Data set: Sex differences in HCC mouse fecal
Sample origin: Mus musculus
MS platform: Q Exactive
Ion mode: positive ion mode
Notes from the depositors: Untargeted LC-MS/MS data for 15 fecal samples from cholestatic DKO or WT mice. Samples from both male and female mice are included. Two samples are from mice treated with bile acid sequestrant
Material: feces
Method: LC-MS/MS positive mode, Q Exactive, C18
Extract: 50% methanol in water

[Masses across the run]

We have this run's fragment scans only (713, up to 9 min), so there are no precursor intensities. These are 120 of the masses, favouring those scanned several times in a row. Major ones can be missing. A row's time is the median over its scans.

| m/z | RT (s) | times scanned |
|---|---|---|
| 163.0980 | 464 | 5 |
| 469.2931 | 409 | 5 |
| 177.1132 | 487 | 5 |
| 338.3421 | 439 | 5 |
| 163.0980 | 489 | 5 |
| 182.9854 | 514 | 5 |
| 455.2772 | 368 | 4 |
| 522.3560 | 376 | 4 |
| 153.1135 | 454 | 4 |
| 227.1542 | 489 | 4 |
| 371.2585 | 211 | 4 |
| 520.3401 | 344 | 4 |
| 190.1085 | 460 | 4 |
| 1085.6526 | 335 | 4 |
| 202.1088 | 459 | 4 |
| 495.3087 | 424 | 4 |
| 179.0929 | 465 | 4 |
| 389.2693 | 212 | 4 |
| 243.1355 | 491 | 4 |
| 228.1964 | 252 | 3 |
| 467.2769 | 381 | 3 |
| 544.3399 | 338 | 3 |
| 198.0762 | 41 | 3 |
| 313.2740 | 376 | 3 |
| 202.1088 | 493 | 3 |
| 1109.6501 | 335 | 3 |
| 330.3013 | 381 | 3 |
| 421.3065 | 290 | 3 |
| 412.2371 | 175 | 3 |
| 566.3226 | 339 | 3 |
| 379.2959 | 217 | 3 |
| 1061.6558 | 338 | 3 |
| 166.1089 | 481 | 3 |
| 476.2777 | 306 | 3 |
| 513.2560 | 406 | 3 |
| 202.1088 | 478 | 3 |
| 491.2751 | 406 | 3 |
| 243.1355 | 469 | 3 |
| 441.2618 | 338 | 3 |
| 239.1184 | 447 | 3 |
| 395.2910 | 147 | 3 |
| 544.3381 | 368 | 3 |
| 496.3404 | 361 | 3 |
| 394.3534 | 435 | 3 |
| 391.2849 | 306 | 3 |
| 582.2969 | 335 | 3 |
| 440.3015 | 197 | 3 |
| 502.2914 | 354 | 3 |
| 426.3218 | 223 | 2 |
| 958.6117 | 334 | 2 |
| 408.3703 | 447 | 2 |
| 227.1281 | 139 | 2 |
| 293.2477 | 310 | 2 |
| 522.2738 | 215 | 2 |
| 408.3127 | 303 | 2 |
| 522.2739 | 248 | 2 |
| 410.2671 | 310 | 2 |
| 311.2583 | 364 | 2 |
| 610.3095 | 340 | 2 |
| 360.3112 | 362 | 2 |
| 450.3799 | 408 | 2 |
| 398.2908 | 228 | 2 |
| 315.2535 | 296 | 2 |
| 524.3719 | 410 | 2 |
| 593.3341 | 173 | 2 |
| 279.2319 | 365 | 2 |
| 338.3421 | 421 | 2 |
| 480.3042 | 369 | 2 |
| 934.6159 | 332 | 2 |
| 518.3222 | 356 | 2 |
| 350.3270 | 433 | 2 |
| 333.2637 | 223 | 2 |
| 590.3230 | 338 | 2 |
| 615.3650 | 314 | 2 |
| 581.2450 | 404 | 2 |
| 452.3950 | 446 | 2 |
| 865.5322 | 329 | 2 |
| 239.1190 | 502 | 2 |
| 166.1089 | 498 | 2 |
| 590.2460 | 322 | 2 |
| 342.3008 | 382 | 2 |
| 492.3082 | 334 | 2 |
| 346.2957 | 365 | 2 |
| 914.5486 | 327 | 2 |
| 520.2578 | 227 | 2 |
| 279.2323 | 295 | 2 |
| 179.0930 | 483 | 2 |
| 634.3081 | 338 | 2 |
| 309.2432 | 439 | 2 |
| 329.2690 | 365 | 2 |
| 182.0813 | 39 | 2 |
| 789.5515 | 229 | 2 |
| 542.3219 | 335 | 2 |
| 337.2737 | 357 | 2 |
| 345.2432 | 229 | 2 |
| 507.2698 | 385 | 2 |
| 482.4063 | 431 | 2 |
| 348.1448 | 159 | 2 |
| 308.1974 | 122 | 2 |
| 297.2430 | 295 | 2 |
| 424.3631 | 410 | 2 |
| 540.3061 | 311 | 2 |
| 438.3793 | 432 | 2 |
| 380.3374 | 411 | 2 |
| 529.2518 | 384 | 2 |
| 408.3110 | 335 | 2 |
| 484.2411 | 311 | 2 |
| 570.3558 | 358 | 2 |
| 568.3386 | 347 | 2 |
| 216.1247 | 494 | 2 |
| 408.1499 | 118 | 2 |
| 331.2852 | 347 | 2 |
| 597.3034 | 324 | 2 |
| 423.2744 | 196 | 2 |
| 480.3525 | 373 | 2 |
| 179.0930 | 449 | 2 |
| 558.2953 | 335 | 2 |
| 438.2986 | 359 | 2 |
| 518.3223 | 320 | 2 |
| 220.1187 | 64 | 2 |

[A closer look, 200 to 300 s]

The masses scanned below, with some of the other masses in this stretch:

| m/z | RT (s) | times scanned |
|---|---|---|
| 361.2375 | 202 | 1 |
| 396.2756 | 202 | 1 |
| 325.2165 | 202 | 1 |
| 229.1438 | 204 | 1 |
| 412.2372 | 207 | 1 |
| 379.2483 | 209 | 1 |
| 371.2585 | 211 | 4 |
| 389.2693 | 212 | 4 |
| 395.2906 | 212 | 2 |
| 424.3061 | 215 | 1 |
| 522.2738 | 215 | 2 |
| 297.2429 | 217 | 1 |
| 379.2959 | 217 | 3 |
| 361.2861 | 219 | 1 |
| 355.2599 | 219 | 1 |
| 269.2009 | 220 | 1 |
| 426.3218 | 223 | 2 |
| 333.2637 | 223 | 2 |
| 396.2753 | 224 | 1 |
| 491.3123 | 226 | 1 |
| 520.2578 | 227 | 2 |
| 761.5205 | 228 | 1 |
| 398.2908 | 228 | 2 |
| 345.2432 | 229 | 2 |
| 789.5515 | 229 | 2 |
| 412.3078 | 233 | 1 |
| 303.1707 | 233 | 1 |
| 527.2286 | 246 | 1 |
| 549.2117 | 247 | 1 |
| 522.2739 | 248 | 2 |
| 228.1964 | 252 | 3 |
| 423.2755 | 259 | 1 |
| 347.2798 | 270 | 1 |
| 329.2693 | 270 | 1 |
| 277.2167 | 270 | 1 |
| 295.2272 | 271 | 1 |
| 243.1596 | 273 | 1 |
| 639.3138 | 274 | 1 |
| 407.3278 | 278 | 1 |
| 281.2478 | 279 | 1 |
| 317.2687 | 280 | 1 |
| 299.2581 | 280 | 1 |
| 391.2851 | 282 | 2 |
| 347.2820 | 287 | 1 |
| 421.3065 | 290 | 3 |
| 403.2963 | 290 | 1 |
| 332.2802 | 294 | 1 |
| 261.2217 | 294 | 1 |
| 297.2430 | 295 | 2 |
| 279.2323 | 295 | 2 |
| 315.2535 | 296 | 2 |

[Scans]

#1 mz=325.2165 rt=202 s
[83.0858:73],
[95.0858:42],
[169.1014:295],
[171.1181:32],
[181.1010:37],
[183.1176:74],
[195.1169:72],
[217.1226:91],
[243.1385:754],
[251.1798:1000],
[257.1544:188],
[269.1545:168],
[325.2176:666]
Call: Ion C22H29O2+, likely [M+H-2H2O]+ of C22H32O4; structure open. Estimated probability 0.75.
Structure candidates for C22H32O4 [M+H-2H2O]+, most likely first: CCOC(=O)C1(C)CCCC2(C)c3ccc(C(C)(C)O)cc3C(O)CC12 (in silico) 0.13; not listed 0.87
Peak assignments: 83.0858: C6H11+; 95.0858: C7H11+; 169.1014: C13H13+; 183.1176: C14H15+; 195.1169: C15H15+; 217.1226: C14H17O2+; 243.1385: C16H19O2+ loss of C6H10; 251.1798: C19H23+ loss of C3H6O2; 257.1544: C17H21O2+ loss of C5H8; 269.1545: C18H21O2+ loss of C4H8; 325.2176: C22H29O2+ precursor

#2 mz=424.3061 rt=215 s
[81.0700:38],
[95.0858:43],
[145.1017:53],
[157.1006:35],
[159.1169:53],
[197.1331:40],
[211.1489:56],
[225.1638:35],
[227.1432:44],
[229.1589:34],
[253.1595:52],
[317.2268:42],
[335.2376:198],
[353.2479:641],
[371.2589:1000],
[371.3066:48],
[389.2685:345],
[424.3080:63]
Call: Likely 3-Dehydrocholic acid, CC(CCC(=O)O)C1CCC2C3C(O)CC4CC(=O)CCC4(C)C3CC(O)C12C or a close isomer (C24H38O5, [M+NH4]+). Estimated probability 0.81. Likely class: Steroids and steroid derivatives.
Structure candidates for C24H38O5 [M+NH4]+, most likely first: 3-Dehydrocholic acid, CC(CCC(=O)O)C1CCC2C3C(O)CC4CC(=O)CCC4(C)C3CC(O)C12C 0.37; not listed 0.63
Peak assignments: 95.0858: C7H11+; 145.1017: C11H13+; 159.1169: C12H15+; 211.1489: C16H19+; 227.1432: C16H19O+; 335.2376: C24H31O+; 353.2479: C24H33O2+; 371.2589: C24H35O3+ loss of 2 H2O + NH3; 389.2685: C24H37O4+ loss of H2O + NH3; 424.3080: C24H42NO5+ precursor

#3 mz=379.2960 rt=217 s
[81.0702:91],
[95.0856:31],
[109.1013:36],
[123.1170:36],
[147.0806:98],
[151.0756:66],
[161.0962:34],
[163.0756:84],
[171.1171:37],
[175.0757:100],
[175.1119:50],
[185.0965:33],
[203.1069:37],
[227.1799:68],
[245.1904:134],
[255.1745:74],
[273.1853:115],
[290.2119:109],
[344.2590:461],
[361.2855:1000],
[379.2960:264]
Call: Ion C22H39N2O3+, likely [M+H]+ of C22H38N2O3; structure open. Estimated probability 0.91.
Peak assignments: 81.0702: C6H9+; 147.0806: C10H11O+; 151.0756: C9H11O2+; 163.0756: C10H11O2+; 175.0757: C11H11O2+; 175.1119: C12H15O+; 245.1904: C17H25O+; 290.2119: C18H28NO2+ loss of C4H11NO; 344.2590: C22H34NO2+ loss of H2O + NH3; 361.2855: C22H37N2O2+ loss of H2O; 379.2960: C22H39N2O3+ precursor

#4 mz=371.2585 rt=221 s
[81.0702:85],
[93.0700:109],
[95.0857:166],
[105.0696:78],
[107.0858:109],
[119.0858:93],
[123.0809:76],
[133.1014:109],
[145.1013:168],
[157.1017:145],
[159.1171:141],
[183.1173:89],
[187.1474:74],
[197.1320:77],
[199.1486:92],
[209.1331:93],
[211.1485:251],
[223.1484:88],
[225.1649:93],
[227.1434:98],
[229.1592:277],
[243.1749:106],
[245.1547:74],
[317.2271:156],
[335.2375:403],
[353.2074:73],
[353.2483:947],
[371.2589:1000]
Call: Comes out with scan 2, and together they fit one molecule, C24H38O5, as [M+NH4]+ there and [M+H-2H2O]+ here. So this ion is probably C24H35O3+.
Peak assignments: 81.0702: C6H9+; 93.0700: C7H9+; 95.0857: C7H11+; 105.0696: C8H9+; 107.0858: C8H11+; 119.0858: C9H11+; 123.0809: C8H11O+; 133.1014: C10H13+; 145.1013: C11H13+; 157.1017: C12H13+; 159.1171: C12H15+; 183.1173: C14H15+; 197.1320: C15H17+; 199.1486: C15H19+; 209.1331: C16H17+; 211.1485: C16H19+; 223.1484: C17H19+; 225.1649: C17H21+; 227.1434: C16H19O+; 229.1592: C16H21O+; 243.1749: C17H23O+; 245.1547: C16H21O2+; 317.2271: C24H29+ loss of 3 H2O; 335.2375: C24H31O+ loss of 2 H2O; 353.2483: C24H33O2+ loss of H2O; 371.2589: C24H35O3+ precursor

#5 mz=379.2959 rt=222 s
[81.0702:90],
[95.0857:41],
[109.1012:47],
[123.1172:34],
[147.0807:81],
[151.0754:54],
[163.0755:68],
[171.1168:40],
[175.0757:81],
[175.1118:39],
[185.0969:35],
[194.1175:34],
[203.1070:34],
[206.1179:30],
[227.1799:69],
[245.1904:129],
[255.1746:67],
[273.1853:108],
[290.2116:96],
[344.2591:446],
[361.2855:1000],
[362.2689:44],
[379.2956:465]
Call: Ion C22H39N2O3+, likely [M+H]+ of C22H38N2O3; structure open. Estimated probability 0.91.
Peak assignments: 81.0702: C6H9+; 95.0857: C7H11+; 109.1012: C8H13+; 147.0807: C10H11O+; 151.0754: C9H11O2+; 163.0755: C10H11O2+; 175.0757: C11H11O2+; 245.1904: C17H25O+; 290.2116: C18H28NO2+ loss of C4H11NO; 344.2591: C22H34NO2+ loss of H2O + NH3; 361.2855: C22H37N2O2+ loss of H2O; 362.2689: C22H36NO3+ loss of NH3; 379.2956: C22H39N2O3+ precursor

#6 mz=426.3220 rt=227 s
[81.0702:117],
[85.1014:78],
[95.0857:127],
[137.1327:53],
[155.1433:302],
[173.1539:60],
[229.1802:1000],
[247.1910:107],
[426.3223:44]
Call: Tentative composition C24H44NO5+. Estimated probability 0.70.
Peak assignments: 81.0702: C6H9+; 85.1014: C6H13+; 95.0857: C7H11+; 137.1327: C10H17+; 155.1433: C10H19O+; 173.1539: C10H21O2+; 229.1802: C13H25O3+; 247.1910: C13H27O4+; 426.3223: C24H44NO5+ precursor

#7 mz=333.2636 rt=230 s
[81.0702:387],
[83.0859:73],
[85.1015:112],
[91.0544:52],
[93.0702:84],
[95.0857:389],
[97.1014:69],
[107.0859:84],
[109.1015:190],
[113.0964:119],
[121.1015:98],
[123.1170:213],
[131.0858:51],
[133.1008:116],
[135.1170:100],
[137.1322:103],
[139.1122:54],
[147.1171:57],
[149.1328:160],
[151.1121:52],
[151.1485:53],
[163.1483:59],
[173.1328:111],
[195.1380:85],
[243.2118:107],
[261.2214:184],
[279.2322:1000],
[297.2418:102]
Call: Ion C18H37O5+, likely [M+H]+ of C18H36O5; structure open. Estimated probability 0.98. Likely class: Fatty Acyls.
Peak assignments: 81.0702: C6H9+; 83.0859: C6H11+; 85.1015: C6H13+; 91.0544: C7H7+; 93.0702: C7H9+; 95.0857: C7H11+; 97.1014: C7H13+; 107.0859: C8H11+; 109.1015: C8H13+; 113.0964: C7H13O+; 121.1015: C9H13+; 123.1170: C9H15+; 131.0858: C10H11+; 133.1008: C10H13+; 135.1170: C10H15+; 137.1322: C10H17+; 139.1122: C9H15O+; 147.1171: C11H15+; 149.1328: C11H17+; 151.1121: C10H15O+; 151.1485: C11H19+; 163.1483: C12H19+; 173.1328: C13H17+; 243.2118: C18H27+; 261.2214: C18H29O+; 279.2322: C18H31O2+ loss of 3 H2O; 297.2418: C18H33O3+ loss of 2 H2O

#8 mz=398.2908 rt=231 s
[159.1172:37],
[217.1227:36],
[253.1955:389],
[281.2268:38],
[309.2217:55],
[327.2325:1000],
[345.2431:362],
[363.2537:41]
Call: Ion C22H40NO5+, likely [M+NH4]+ of C22H36O5; structure open. Estimated probability 0.97. Likely class: Steroids and steroid derivatives.
Structure candidates for C22H36O5 [M+NH4]+, most likely first: Bisnorcholic acid, CC(C(=O)O)C1CCC2C3C(O)CC4CC(O)CCC4(C)C3CC(O)C12C 0.40; Dinoravicholic acid, CC(C(=O)O)C1C(O)CC2C3C(O)CC4CC(O)CCC4(C)C3CCC21C 0.08; Dinorhyocholic acid, CC(C(=O)O)C1CCC2C3C(O)C(O)C4CC(O)CCC4(C)C3CCC12C 0.05; not listed 0.47
Peak assignments: 253.1955: C19H25+; 309.2217: C22H29O+; 327.2325: C22H31O2+; 345.2431: C22H33O3+ loss of 2 H2O + NH3; 363.2537: C22H35O4+ loss of H2O + NH3

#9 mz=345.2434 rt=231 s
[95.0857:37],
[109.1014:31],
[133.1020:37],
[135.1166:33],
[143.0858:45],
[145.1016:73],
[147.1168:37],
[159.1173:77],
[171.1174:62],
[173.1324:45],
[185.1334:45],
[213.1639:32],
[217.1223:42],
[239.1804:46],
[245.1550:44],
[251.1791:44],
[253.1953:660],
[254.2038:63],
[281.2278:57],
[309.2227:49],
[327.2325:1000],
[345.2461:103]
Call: Comes out with scan 8, and the two masses fit one molecule, C22H36O5, as [M+NH4]+ there and [M+H-2H2O]+ here. That would make the ion C22H33O3+.
Peak assignments: 143.0858: C11H11+; 145.1016: C11H13+; 159.1173: C12H15+; 171.1174: C13H15+; 173.1324: C13H17+; 185.1334: C14H17+; 217.1223: C14H17O2+; 239.1804: C18H23+; 245.1550: C16H21O2+; 251.1791: C19H23+; 253.1953: C19H25+ loss of C3H8O3; 281.2278: C21H29+ loss of CH2O2 + H2O; 309.2227: C22H29O+ loss of 2 H2O; 327.2325: C22H31O2+ loss of H2O; 345.2461: C22H33O3+ precursor

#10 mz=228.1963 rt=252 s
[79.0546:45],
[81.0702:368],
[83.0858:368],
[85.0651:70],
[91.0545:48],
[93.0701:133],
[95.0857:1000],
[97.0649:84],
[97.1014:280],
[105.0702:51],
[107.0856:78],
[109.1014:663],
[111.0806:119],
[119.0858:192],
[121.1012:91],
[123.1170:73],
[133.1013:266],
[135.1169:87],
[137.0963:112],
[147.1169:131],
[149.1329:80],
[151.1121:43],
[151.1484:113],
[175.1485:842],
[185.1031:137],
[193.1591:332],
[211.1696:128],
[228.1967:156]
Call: Ion formula C13H26NO2+; adduct and structure open. Estimated probability 1.00. Likely class: Fatty Acyls.
Peak assignments: 79.0546: C6H7+; 81.0702: C6H9+; 83.0858: C6H11+; 85.0651: C5H9O+; 91.0545: C7H7+; 93.0701: C7H9+; 95.0857: C7H11+; 97.0649: C6H9O+; 97.1014: C7H13+; 105.0702: C8H9+; 107.0856: C8H11+; 109.1014: C8H13+; 111.0806: C7H11O+; 119.0858: C9H11+; 121.1012: C9H13+; 123.1170: C9H15+; 133.1013: C10H13+; 135.1169: C10H15+; 147.1169: C11H15+; 149.1329: C11H17+; 151.1121: C10H15O+; 151.1484: C11H19+ loss of C2H7NO2; 175.1485: C13H19+ loss of 2 H2O + NH3; 193.1591: C13H21O+ loss of H2O + NH3; 211.1696: C13H23O2+ loss of NH3; 228.1967: C13H26NO2+ precursor

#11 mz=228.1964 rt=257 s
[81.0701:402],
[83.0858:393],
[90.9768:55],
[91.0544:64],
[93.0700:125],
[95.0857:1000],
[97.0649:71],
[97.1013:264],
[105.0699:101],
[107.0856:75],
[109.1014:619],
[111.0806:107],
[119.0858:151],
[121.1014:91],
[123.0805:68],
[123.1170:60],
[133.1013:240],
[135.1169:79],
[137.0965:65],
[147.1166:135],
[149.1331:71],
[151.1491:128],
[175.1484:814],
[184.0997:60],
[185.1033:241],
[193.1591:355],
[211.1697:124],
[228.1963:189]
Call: Ion formula C13H26NO2+; adduct and structure open. Estimated probability 1.00. Likely class: Fatty Acyls.
Peak assignments: 81.0701: C6H9+; 83.0858: C6H11+; 91.0544: C7H7+; 93.0700: C7H9+; 95.0857: C7H11+; 97.0649: C6H9O+; 97.1013: C7H13+; 105.0699: C8H9+; 107.0856: C8H11+; 109.1014: C8H13+; 111.0806: C7H11O+; 119.0858: C9H11+; 121.1014: C9H13+; 123.0805: C8H11O+; 123.1170: C9H15+; 133.1013: C10H13+; 135.1169: C10H15+; 147.1166: C11H15+; 149.1331: C11H17+; 151.1491: C11H19+ loss of C2H7NO2; 175.1484: C13H19+ loss of 2 H2O + NH3; 193.1591: C13H21O+ loss of H2O + NH3; 211.1697: C13H23O2+ loss of NH3; 228.1963: C13H26NO2+ precursor

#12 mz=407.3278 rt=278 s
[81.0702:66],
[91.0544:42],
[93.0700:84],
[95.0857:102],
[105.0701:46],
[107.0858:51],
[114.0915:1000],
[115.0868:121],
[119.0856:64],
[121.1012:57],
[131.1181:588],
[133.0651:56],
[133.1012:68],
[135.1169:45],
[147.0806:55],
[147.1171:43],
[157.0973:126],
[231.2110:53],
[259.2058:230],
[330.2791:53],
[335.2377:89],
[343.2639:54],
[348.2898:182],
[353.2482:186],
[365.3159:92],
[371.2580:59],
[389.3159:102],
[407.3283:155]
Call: Ion formula C24H43N2O3+; adduct and structure open. Estimated probability 0.92.
Peak assignments: 81.0702: C6H9+; 91.0544: C7H7+; 93.0700: C7H9+; 95.0857: C7H11+; 105.0701: C8H9+; 107.0858: C8H11+; 114.0915: C6H12NO+; 115.0868: C5H11N2O+; 119.0856: C9H11+; 121.1012: C9H13+; 131.1181: C6H15N2O+; 133.0651: C9H9O+; 133.1012: C10H13+; 135.1169: C10H15+; 147.0806: C10H11O+; 147.1171: C11H15+; 157.0973: C7H13N2O2+; 231.2110: C17H27+; 259.2058: C18H27O+; 330.2791: C22H36NO+ loss of C2H7NO2; 343.2639: C23H35O2+; 348.2898: C22H38NO2+ loss of C2H5NO; 365.3159: C22H41N2O2+ loss of C2H2O; 389.3159: C24H41N2O2+ loss of H2O; 407.3283: C24H43N2O3+ precursor

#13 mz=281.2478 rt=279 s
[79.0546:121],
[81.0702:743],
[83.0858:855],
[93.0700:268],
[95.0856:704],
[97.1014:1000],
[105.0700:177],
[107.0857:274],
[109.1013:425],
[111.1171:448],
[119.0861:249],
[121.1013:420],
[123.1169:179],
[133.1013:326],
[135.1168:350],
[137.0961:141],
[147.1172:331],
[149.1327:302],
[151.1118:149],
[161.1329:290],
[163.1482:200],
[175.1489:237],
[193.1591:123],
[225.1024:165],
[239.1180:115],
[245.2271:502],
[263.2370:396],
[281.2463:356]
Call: Ion formula C18H33O2+; adduct and structure open. Estimated probability 1.00. Likely class: Fatty Acyls.
Peak assignments: 79.0546: C6H7+; 81.0702: C6H9+; 83.0858: C6H11+; 93.0700: C7H9+; 95.0856: C7H11+; 97.1014: C7H13+; 105.0700: C8H9+; 107.0857: C8H11+; 109.1013: C8H13+; 111.1171: C8H15+; 119.0861: C9H11+; 121.1013: C9H13+; 123.1169: C9H15+; 133.1013: C10H13+; 135.1168: C10H15+; 137.0961: C9H13O+; 147.1172: C11H15+; 149.1327: C11H17+; 151.1118: C10H15O+; 163.1482: C12H19+; 193.1591: C13H21O+ loss of C5H12O; 245.2271: C18H29+ loss of 2 H2O; 263.2370: C18H31O+ loss of H2O; 281.2463: C18H33O2+ precursor

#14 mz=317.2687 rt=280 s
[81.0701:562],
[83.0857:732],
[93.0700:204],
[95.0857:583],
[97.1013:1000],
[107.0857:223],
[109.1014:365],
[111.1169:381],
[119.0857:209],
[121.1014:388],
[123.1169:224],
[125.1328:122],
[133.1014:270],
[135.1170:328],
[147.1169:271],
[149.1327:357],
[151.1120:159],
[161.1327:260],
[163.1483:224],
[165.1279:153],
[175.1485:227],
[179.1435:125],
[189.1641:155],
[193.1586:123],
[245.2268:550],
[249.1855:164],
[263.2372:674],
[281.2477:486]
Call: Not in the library, but it fragments like 8-hydroxy-8-(3-octyloxiran-2-yl)octanoic acid (CCCCCCCCC1OC1C(O)CCCCCCC(=O)O) offset by +2.0157 = +H2. That gives C18H36O4 ([M+H]+). Suggests two more hydrogens (a reduced form). The scaffold is a hypothesis.
Peak assignments: 81.0701: C6H9+; 83.0857: C6H11+; 93.0700: C7H9+; 95.0857: C7H11+; 97.1013: C7H13+; 107.0857: C8H11+; 109.1014: C8H13+; 111.1169: C8H15+; 119.0857: C9H11+; 121.1014: C9H13+; 123.1169: C9H15+; 125.1328: C9H17+; 133.1014: C10H13+; 135.1170: C10H15+; 147.1169: C11H15+; 149.1327: C11H17+; 151.1120: C10H15O+; 161.1327: C12H17+; 163.1483: C12H19+; 165.1279: C11H17O+; 245.2268: C18H29+; 263.2372: C18H31O+ loss of 3 H2O; 281.2477: C18H33O2+ loss of 2 H2O

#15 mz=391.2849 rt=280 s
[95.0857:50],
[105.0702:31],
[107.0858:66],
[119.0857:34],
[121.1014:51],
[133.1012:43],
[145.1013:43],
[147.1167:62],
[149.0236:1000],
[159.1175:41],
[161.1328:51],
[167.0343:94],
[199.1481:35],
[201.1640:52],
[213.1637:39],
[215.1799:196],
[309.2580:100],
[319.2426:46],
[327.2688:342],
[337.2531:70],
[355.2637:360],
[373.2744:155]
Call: Likely 12-Ketolithocholic acid, CC(CCC(=O)O)C1CCC2C3CCC4CC(O)CCC4(C)C3CC(=O)C12C or a close isomer (C24H38O4, [M+H]+). Estimated probability 0.83. Likely class: Steroids and steroid derivatives.
Structure candidates for C24H38O4 [M+H]+, most likely first: 12-Ketolithocholic acid, CC(CCC(=O)O)C1CCC2C3CCC4CC(O)CCC4(C)C3CC(=O)C12C 0.40; 7alpha-hydroxy-3-oxo-5beta-cholan-24-oate, CC(CCC(=O)O)C1CCC2C3C(O)CC4CC(=O)CCC4(C)C3CCC12C 0.11; 3beta-Hydroxy-11-oxo-5beta-cholan-24-oic Acid, CC(CCC(=O)O)C1CCC2C3CCC4CC(O)CCC4(C)C3C(=O)CC12C 0.08; CC(CCC(=O)O)C1CCC2C3CCC4CCCCC4(C)C3C(=O)C(O)C12C 0.07; 7beta-Hydroxy-12-oxo-5beta-cholan-24-oic Acid, CC(CCC(=O)O)C1CCC2C3C(O)CC4CCCCC4(C)C3CC(=O)C12C 0.06; not listed 0.28
Peak assignments: 95.0857: C7H11+; 107.0858: C8H11+; 121.1014: C9H13+; 133.1012: C10H13+; 145.1013: C11H13+; 147.1167: C11H15+; 149.0236: C8H5O3+; 159.1175: C12H15+; 161.1328: C12H17+; 167.0343: C8H7O4+; 201.1640: C15H21+; 215.1799: C16H23+; 309.2580: C23H33+; 319.2426: C24H31+; 327.2688: C23H35O+ loss of CH2O2 + H2O; 337.2531: C24H33O+ loss of 3 H2O; 355.2637: C24H35O2+ loss of 2 H2O; 373.2744: C24H37O3+ loss of H2O

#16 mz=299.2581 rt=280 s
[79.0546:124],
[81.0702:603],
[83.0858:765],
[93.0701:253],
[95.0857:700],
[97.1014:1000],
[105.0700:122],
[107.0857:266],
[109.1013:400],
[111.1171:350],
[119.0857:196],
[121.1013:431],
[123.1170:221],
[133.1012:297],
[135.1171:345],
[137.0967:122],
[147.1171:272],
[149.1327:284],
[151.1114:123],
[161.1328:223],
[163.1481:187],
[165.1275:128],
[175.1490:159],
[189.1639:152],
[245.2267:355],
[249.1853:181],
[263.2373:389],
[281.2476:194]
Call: Appears at about the same time as scan 14, and the two masses fit one molecule, C18H36O4, as [M+H]+ there and [M+H-H2O]+ here. That would make the ion C18H35O3+.
Peak assignments: 79.0546: C6H7+; 81.0702: C6H9+; 83.0858: C6H11+; 93.0701: C7H9+; 95.0857: C7H11+; 97.1014: C7H13+; 105.0700: C8H9+; 107.0857: C8H11+; 109.1013: C8H13+; 111.1171: C8H15+; 119.0857: C9H11+; 121.1013: C9H13+; 123.1170: C9H15+; 133.1012: C10H13+; 135.1171: C10H15+; 137.0967: C9H13O+; 147.1171: C11H15+; 149.1327: C11H17+; 151.1114: C10H15O+; 161.1328: C12H17+; 163.1481: C12H19+; 245.2267: C18H29+ loss of 3 H2O; 263.2373: C18H31O+ loss of 2 H2O; 281.2476: C18H33O2+ loss of H2O

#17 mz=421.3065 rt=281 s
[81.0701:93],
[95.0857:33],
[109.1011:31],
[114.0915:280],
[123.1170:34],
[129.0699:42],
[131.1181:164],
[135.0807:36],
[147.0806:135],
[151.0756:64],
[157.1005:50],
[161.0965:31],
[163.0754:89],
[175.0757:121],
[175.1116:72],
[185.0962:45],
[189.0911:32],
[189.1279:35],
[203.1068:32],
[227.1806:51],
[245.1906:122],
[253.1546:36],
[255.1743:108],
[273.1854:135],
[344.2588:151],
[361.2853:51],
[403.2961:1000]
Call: Ion C24H41N2O4+, likely [M+H]+ of C24H40N2O4; structure open. Estimated probability 0.81.
Peak assignments: 81.0701: C6H9+; 114.0915: C6H12NO+; 129.0699: C10H9+; 131.1181: C6H15N2O+; 147.0806: C10H11O+; 151.0756: C9H11O2+; 157.1005: C12H13+; 163.0754: C10H11O2+; 175.0757: C11H11O2+; 175.1116: C12H15O+; 185.0962: C13H13O+; 227.1806: C17H23+; 245.1906: C17H25O+; 273.1854: C18H25O2+; 344.2588: C22H34NO2+ loss of C2H7NO2; 361.2853: C22H37N2O2+ loss of C2H4O2; 403.2961: C24H39N2O3+ loss of H2O

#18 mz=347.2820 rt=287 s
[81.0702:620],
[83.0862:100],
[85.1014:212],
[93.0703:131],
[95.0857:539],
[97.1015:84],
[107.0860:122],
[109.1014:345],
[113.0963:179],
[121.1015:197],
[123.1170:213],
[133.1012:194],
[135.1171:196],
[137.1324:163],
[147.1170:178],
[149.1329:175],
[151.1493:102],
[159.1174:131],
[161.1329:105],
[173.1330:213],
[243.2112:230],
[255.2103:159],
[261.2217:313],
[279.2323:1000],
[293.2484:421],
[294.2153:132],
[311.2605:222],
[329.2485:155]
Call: Ion C19H39O5+, likely [M+H]+ of C19H38O5; structure open. Estimated probability 0.96. Likely class: Fatty Acyls.
Structure candidates for C19H38O5 [M+H]+, most likely first: methyl 9,10,18-trihydroxyoctadecanoate, COC(=O)CCCCCCCC(O)C(O)CCCCCCCCO 0.04; 9,18-dihydroxy-10-methoxyoctadecanoic acid, COC(CCCCCCCCO)C(O)CCCCCCCC(=O)O 0.04; 10,18-dihydroxy-9-methoxyoctadecanoic acid, COC(CCCCCCCC(=O)O)C(O)CCCCCCCCO 0.04; not listed 0.88
Peak assignments: 81.0702: C6H9+; 83.0862: C6H11+; 85.1014: C6H13+; 93.0703: C7H9+; 95.0857: C7H11+; 97.1015: C7H13+; 107.0860: C8H11+; 109.1014: C8H13+; 113.0963: C7H13O+; 121.1015: C9H13+; 123.1170: C9H15+; 133.1012: C10H13+; 135.1171: C10H15+; 137.1324: C10H17+; 147.1170: C11H15+; 149.1329: C11H17+; 151.1493: C11H19+; 159.1174: C12H15+; 161.1329: C12H17+; 173.1330: C13H17+; 243.2112: C18H27+; 261.2217: C18H29O+; 279.2323: C18H31O2+; 293.2484: C19H33O2+ loss of 3 H2O

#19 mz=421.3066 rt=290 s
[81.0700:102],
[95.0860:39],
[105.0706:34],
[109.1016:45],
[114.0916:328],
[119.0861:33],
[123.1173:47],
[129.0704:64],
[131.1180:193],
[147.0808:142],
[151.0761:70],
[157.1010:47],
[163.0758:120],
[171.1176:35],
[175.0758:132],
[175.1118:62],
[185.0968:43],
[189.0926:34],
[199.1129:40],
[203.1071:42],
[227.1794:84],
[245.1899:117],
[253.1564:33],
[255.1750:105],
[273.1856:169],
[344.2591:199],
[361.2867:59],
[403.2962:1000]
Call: Ion C24H41N2O4+, likely [M+H]+ of C24H40N2O4; structure open. Estimated probability 0.81.
Peak assignments: 81.0700: C6H9+; 109.1016: C8H13+; 114.0916: C6H12NO+; 123.1173: C9H15+; 129.0704: C10H9+; 131.1180: C6H15N2O+; 147.0808: C10H11O+; 151.0761: C9H11O2+; 157.1010: C12H13+; 163.0758: C10H11O2+; 175.0758: C11H11O2+; 175.1118: C12H15O+; 185.0968: C13H13O+; 203.1071: C13H15O2+; 227.1794: C17H23+; 245.1899: C17H25O+; 273.1856: C18H25O2+; 344.2591: C22H34NO2+ loss of C2H7NO2; 361.2867: C22H37N2O2+ loss of C2H4O2; 403.2962: C24H39N2O3+ loss of H2O

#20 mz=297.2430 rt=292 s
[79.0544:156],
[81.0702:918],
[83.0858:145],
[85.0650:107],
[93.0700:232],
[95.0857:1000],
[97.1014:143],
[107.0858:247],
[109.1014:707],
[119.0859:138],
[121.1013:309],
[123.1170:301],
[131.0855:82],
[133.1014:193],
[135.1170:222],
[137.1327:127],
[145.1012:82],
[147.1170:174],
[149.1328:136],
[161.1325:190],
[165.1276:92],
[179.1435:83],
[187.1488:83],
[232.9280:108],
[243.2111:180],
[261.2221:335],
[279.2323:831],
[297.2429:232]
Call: Ion formula C18H33O3+; adduct and structure open. Estimated probability 1.00.
Peak assignments: 79.0544: C6H7+; 81.0702: C6H9+; 83.0858: C6H11+; 85.0650: C5H9O+; 93.0700: C7H9+; 95.0857: C7H11+; 97.1014: C7H13+; 107.0858: C8H11+; 109.1014: C8H13+; 119.0859: C9H11+; 121.1013: C9H13+; 123.1170: C9H15+; 131.0855: C10H11+; 133.1014: C10H13+; 135.1170: C10H15+; 137.1327: C10H17+; 145.1012: C11H13+; 147.1170: C11H15+; 149.1328: C11H17+; 161.1325: C12H17+; 165.1276: C11H17O+; 179.1435: C12H19O+; 243.2111: C18H27+ loss of 3 H2O; 261.2221: C18H29O+ loss of 2 H2O; 279.2323: C18H31O2+ loss of H2O; 297.2429: C18H33O3+ precursor

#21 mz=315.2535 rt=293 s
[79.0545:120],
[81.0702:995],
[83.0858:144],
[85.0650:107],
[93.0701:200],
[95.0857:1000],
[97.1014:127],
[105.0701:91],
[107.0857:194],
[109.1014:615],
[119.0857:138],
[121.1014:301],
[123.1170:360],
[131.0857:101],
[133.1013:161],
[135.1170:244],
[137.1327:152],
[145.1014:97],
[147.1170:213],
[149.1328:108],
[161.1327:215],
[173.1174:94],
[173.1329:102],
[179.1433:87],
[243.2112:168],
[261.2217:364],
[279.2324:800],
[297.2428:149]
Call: Ion C18H35O4+, likely [M+H]+ of C18H34O4; structure open. Estimated probability 0.82.
Structure candidates for C18H34O4 [M+H]+, most likely first: 18-hydroxy-(9,10)-epoxy-octadecanoate, O=C(O)CCCCCCCC1OC1CCCCCCCCO 0.10; not listed 0.90
Peak assignments: 79.0545: C6H7+; 81.0702: C6H9+; 83.0858: C6H11+; 85.0650: C5H9O+; 93.0701: C7H9+; 95.0857: C7H11+; 97.1014: C7H13+; 105.0701: C8H9+; 107.0857: C8H11+; 109.1014: C8H13+; 119.0857: C9H11+; 121.1014: C9H13+; 123.1170: C9H15+; 131.0857: C10H11+; 133.1013: C10H13+; 135.1170: C10H15+; 137.1327: C10H17+; 145.1014: C11H13+; 147.1170: C11H15+; 149.1328: C11H17+; 161.1327: C12H17+; 173.1174: C9H17O3+; 173.1329: C13H17+; 243.2112: C18H27+; 261.2217: C18H29O+ loss of 3 H2O; 279.2324: C18H31O2+ loss of 2 H2O; 297.2428: C18H33O3+ loss of H2O

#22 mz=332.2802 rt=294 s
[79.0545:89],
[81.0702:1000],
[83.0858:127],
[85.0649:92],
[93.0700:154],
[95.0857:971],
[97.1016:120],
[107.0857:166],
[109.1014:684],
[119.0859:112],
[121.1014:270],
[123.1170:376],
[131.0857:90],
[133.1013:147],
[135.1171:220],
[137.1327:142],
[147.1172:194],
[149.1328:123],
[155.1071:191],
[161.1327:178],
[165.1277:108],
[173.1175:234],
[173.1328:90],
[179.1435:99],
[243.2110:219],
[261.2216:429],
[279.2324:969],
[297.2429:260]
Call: Comes out with scan 21, and together they fit one molecule, C18H34O4, as [M+H]+ there and [M+NH4]+ here. So this ion is probably C18H38NO4+.
Peak assignments: 79.0545: C6H7+; 81.0702: C6H9+; 83.0858: C6H11+; 85.0649: C5H9O+; 93.0700: C7H9+; 95.0857: C7H11+; 97.1016: C7H13+; 107.0857: C8H11+; 109.1014: C8H13+; 119.0859: C9H11+; 121.1014: C9H13+; 123.1170: C9H15+; 131.0857: C10H11+; 133.1013: C10H13+; 135.1171: C10H15+; 137.1327: C10H17+; 147.1172: C11H15+; 149.1328: C11H17+; 155.1071: C9H15O2+; 161.1327: C12H17+; 165.1277: C11H17O+; 173.1175: C9H17O3+; 173.1328: C13H17+; 179.1435: C12H19O+; 243.2110: C18H27+; 261.2216: C18H29O+; 279.2324: C18H31O2+ loss of 2 H2O + NH3; 297.2429: C18H33O3+ loss of H2O + NH3

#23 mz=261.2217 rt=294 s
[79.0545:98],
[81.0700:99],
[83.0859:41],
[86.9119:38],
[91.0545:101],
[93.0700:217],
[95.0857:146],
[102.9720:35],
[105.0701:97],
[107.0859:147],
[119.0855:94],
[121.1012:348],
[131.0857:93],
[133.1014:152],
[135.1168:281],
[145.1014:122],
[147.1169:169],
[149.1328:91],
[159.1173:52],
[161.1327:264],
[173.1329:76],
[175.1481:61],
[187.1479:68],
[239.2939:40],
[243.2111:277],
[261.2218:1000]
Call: Ion formula C18H29O+; adduct and structure open. Estimated probability 1.00.
Peak assignments: 79.0545: C6H7+; 81.0700: C6H9+; 83.0859: C6H11+; 91.0545: C7H7+; 93.0700: C7H9+; 95.0857: C7H11+; 105.0701: C8H9+; 107.0859: C8H11+; 119.0855: C9H11+; 121.1012: C9H13+; 131.0857: C10H11+; 133.1014: C10H13+; 135.1168: C10H15+; 145.1014: C11H13+; 147.1169: C11H15+; 149.1328: C11H17+; 159.1173: C12H15+; 161.1327: C12H17+; 173.1329: C13H17+ loss of C5H12O; 175.1481: C13H19+ loss of C5H10O; 187.1479: C14H19+ loss of C4H10O; 243.2111: C18H27+ loss of H2O; 261.2218: C18H29O+ precursor

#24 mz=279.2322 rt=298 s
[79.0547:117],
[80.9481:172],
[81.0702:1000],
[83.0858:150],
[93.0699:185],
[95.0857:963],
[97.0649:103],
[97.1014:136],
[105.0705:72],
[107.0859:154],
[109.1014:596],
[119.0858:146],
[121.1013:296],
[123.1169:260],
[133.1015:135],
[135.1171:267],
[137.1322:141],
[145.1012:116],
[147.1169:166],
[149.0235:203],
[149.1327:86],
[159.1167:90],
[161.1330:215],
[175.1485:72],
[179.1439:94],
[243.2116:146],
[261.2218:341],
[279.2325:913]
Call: Elutes with scan 21, and together they fit one molecule, C18H34O4, as [M+H]+ there and [M+H-2H2O]+ here. The ion is then C18H31O2+.
Peak assignments: 79.0547: C6H7+; 81.0702: C6H9+; 83.0858: C6H11+; 93.0699: C7H9+; 95.0857: C7H11+; 97.0649: C6H9O+; 97.1014: C7H13+; 105.0705: C8H9+; 107.0859: C8H11+; 109.1014: C8H13+; 119.0858: C9H11+; 121.1013: C9H13+; 123.1169: C9H15+; 133.1015: C10H13+; 135.1171: C10H15+; 137.1322: C10H17+; 145.1012: C11H13+; 147.1169: C11H15+; 149.1327: C11H17+; 161.1330: C12H17+; 175.1485: C13H19+; 179.1439: C12H19O+; 243.2116: C18H27+ loss of 2 H2O; 261.2218: C18H29O+ loss of H2O; 279.2325: C18H31O2+ precursor

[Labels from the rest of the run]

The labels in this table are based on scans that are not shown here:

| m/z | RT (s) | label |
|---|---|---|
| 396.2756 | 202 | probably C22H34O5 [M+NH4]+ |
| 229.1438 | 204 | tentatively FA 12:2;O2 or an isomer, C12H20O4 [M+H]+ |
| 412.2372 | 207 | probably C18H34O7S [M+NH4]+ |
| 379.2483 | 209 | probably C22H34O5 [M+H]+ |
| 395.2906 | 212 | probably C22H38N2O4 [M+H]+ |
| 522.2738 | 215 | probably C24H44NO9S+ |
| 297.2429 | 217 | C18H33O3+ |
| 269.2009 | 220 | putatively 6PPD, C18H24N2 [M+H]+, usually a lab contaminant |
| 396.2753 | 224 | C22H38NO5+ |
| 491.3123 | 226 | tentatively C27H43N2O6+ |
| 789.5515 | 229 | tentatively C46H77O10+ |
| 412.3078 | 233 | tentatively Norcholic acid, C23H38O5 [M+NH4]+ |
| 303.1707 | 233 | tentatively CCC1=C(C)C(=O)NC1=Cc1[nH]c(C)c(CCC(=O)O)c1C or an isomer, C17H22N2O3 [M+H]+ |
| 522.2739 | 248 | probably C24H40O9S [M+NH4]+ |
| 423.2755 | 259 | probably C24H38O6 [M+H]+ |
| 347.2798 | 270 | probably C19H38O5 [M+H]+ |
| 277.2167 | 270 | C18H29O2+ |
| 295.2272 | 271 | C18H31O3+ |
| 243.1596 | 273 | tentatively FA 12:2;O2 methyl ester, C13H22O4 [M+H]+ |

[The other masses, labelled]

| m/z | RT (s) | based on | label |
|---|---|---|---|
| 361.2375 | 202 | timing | probably [M+H-H2O]+ of the molecule that gives 396.2756 (C22H34O5) |
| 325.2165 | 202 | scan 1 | probably C22H32O4 [M+H-2H2O]+ |
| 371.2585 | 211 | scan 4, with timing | probably [M+H-2H2O]+ of the molecule that gives 424.3061 (likely 3-Dehydrocholic acid or an isomer) |
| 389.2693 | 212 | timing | probably [M+H-H2O]+ of the molecule that gives 424.3061 (likely 3-Dehydrocholic acid or an isomer) |
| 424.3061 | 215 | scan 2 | likely 3-Dehydrocholic acid or an isomer, C24H38O5 [M+NH4]+ |
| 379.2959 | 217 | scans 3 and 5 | probably C22H38N2O3 [M+H]+ |
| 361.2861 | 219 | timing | probably [M+H-H2O]+ of the molecule that gives 379.2959 (C22H38N2O3) |
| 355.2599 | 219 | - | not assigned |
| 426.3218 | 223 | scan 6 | tentatively C24H44NO5+ |
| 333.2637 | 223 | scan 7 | probably C18H36O5 [M+H]+ |
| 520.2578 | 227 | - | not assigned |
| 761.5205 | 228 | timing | probably [2M+H]+ of the molecule that gives 398.2908 (C22H36O5) |
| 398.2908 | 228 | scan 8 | probably C22H36O5 [M+NH4]+ |
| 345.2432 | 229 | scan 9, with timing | probably [M+H-2H2O]+ of the molecule that gives 398.2908 (C22H36O5) |
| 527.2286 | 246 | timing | probably [M+Na]+ of the molecule that gives 522.2739 (C24H40O9S) |
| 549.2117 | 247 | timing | probably [M+2Na-H]+ of the molecule that gives 522.2739 (C24H40O9S) |
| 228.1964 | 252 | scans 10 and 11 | C13H26NO2+ |
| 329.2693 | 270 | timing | probably [M+H-H2O]+ of the molecule that gives 347.2798 (C19H38O5) |
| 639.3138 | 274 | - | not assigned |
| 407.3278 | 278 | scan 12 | C24H43N2O3+ |
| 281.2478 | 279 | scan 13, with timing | probably [M+H-2H2O]+ of the molecule that gives 317.2687 (C18H36O4) |
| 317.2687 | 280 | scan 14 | probably C18H36O4 [M+H]+ |
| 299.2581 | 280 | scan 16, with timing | probably [M+H-H2O]+ of the molecule that gives 317.2687 (C18H36O4) |
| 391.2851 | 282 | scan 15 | likely 12-Ketolithocholic acid or an isomer, C24H38O4 [M+H]+ |
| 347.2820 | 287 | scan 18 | probably C19H38O5 [M+H]+ |
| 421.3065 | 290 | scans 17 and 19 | probably C24H40N2O4 [M+H]+ |
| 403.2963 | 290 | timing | probably [M+H-H2O]+ of the molecule that gives 421.3065 (C24H40N2O4) |
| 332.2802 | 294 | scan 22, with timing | probably [M+NH4]+ of the molecule that gives 315.2535 (C18H34O4) |
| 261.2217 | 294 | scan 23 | C18H29O+ |
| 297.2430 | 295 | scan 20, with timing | probably [M+H-H2O]+ of the molecule that gives 315.2535 (C18H34O4) |
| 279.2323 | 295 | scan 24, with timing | probably [M+H-2H2O]+ of the molecule that gives 315.2535 (C18H34O4) |
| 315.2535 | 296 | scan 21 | probably C18H34O4 [M+H]+ |

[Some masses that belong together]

- At 202 s, 2 masses probably come from one molecule, C22H34O5: 396.2756 [M+NH4]+ and 361.2375 [M+H-H2O]+.
- At 215 s, 3 masses probably come from one molecule, likely 3-Dehydrocholic acid or an isomer (C24H38O5): 424.3061 [M+NH4]+, 389.2693 [M+H-H2O]+ and 371.2585 [M+H-2H2O]+.
- At 217 s, 2 masses probably come from one molecule, C22H38N2O3: 379.2959 [M+H]+ and 361.2861 [M+H-H2O]+.
- At 228 s, 3 masses probably come from one molecule, C22H36O5: 398.2908 [M+NH4]+, 345.2432 [M+H-2H2O]+ and 761.5205 [2M+H]+.
- At 248 s, 3 masses probably come from one molecule, C24H40O9S: 522.2739 [M+NH4]+, 527.2286 [M+Na]+ and 549.2117 [M+2Na-H]+.
- At 270 s, 2 masses probably come from one molecule, C19H38O5: 347.2798 [M+H]+ and 329.2693 [M+H-H2O]+.
- At 280 s, 3 masses probably come from one molecule, C18H36O4: 317.2687 [M+H]+, 299.2581 [M+H-H2O]+ and 281.2478 [M+H-2H2O]+.
- At 290 s, 2 masses probably come from one molecule, C24H40N2O4: 421.3065 [M+H]+ and 403.2963 [M+H-H2O]+.
- At 296 s, 4 masses probably come from one molecule, C18H34O4: 315.2535 [M+H]+, 332.2802 [M+NH4]+, 297.2430 [M+H-H2O]+ and 279.2323 [M+H-2H2O]+.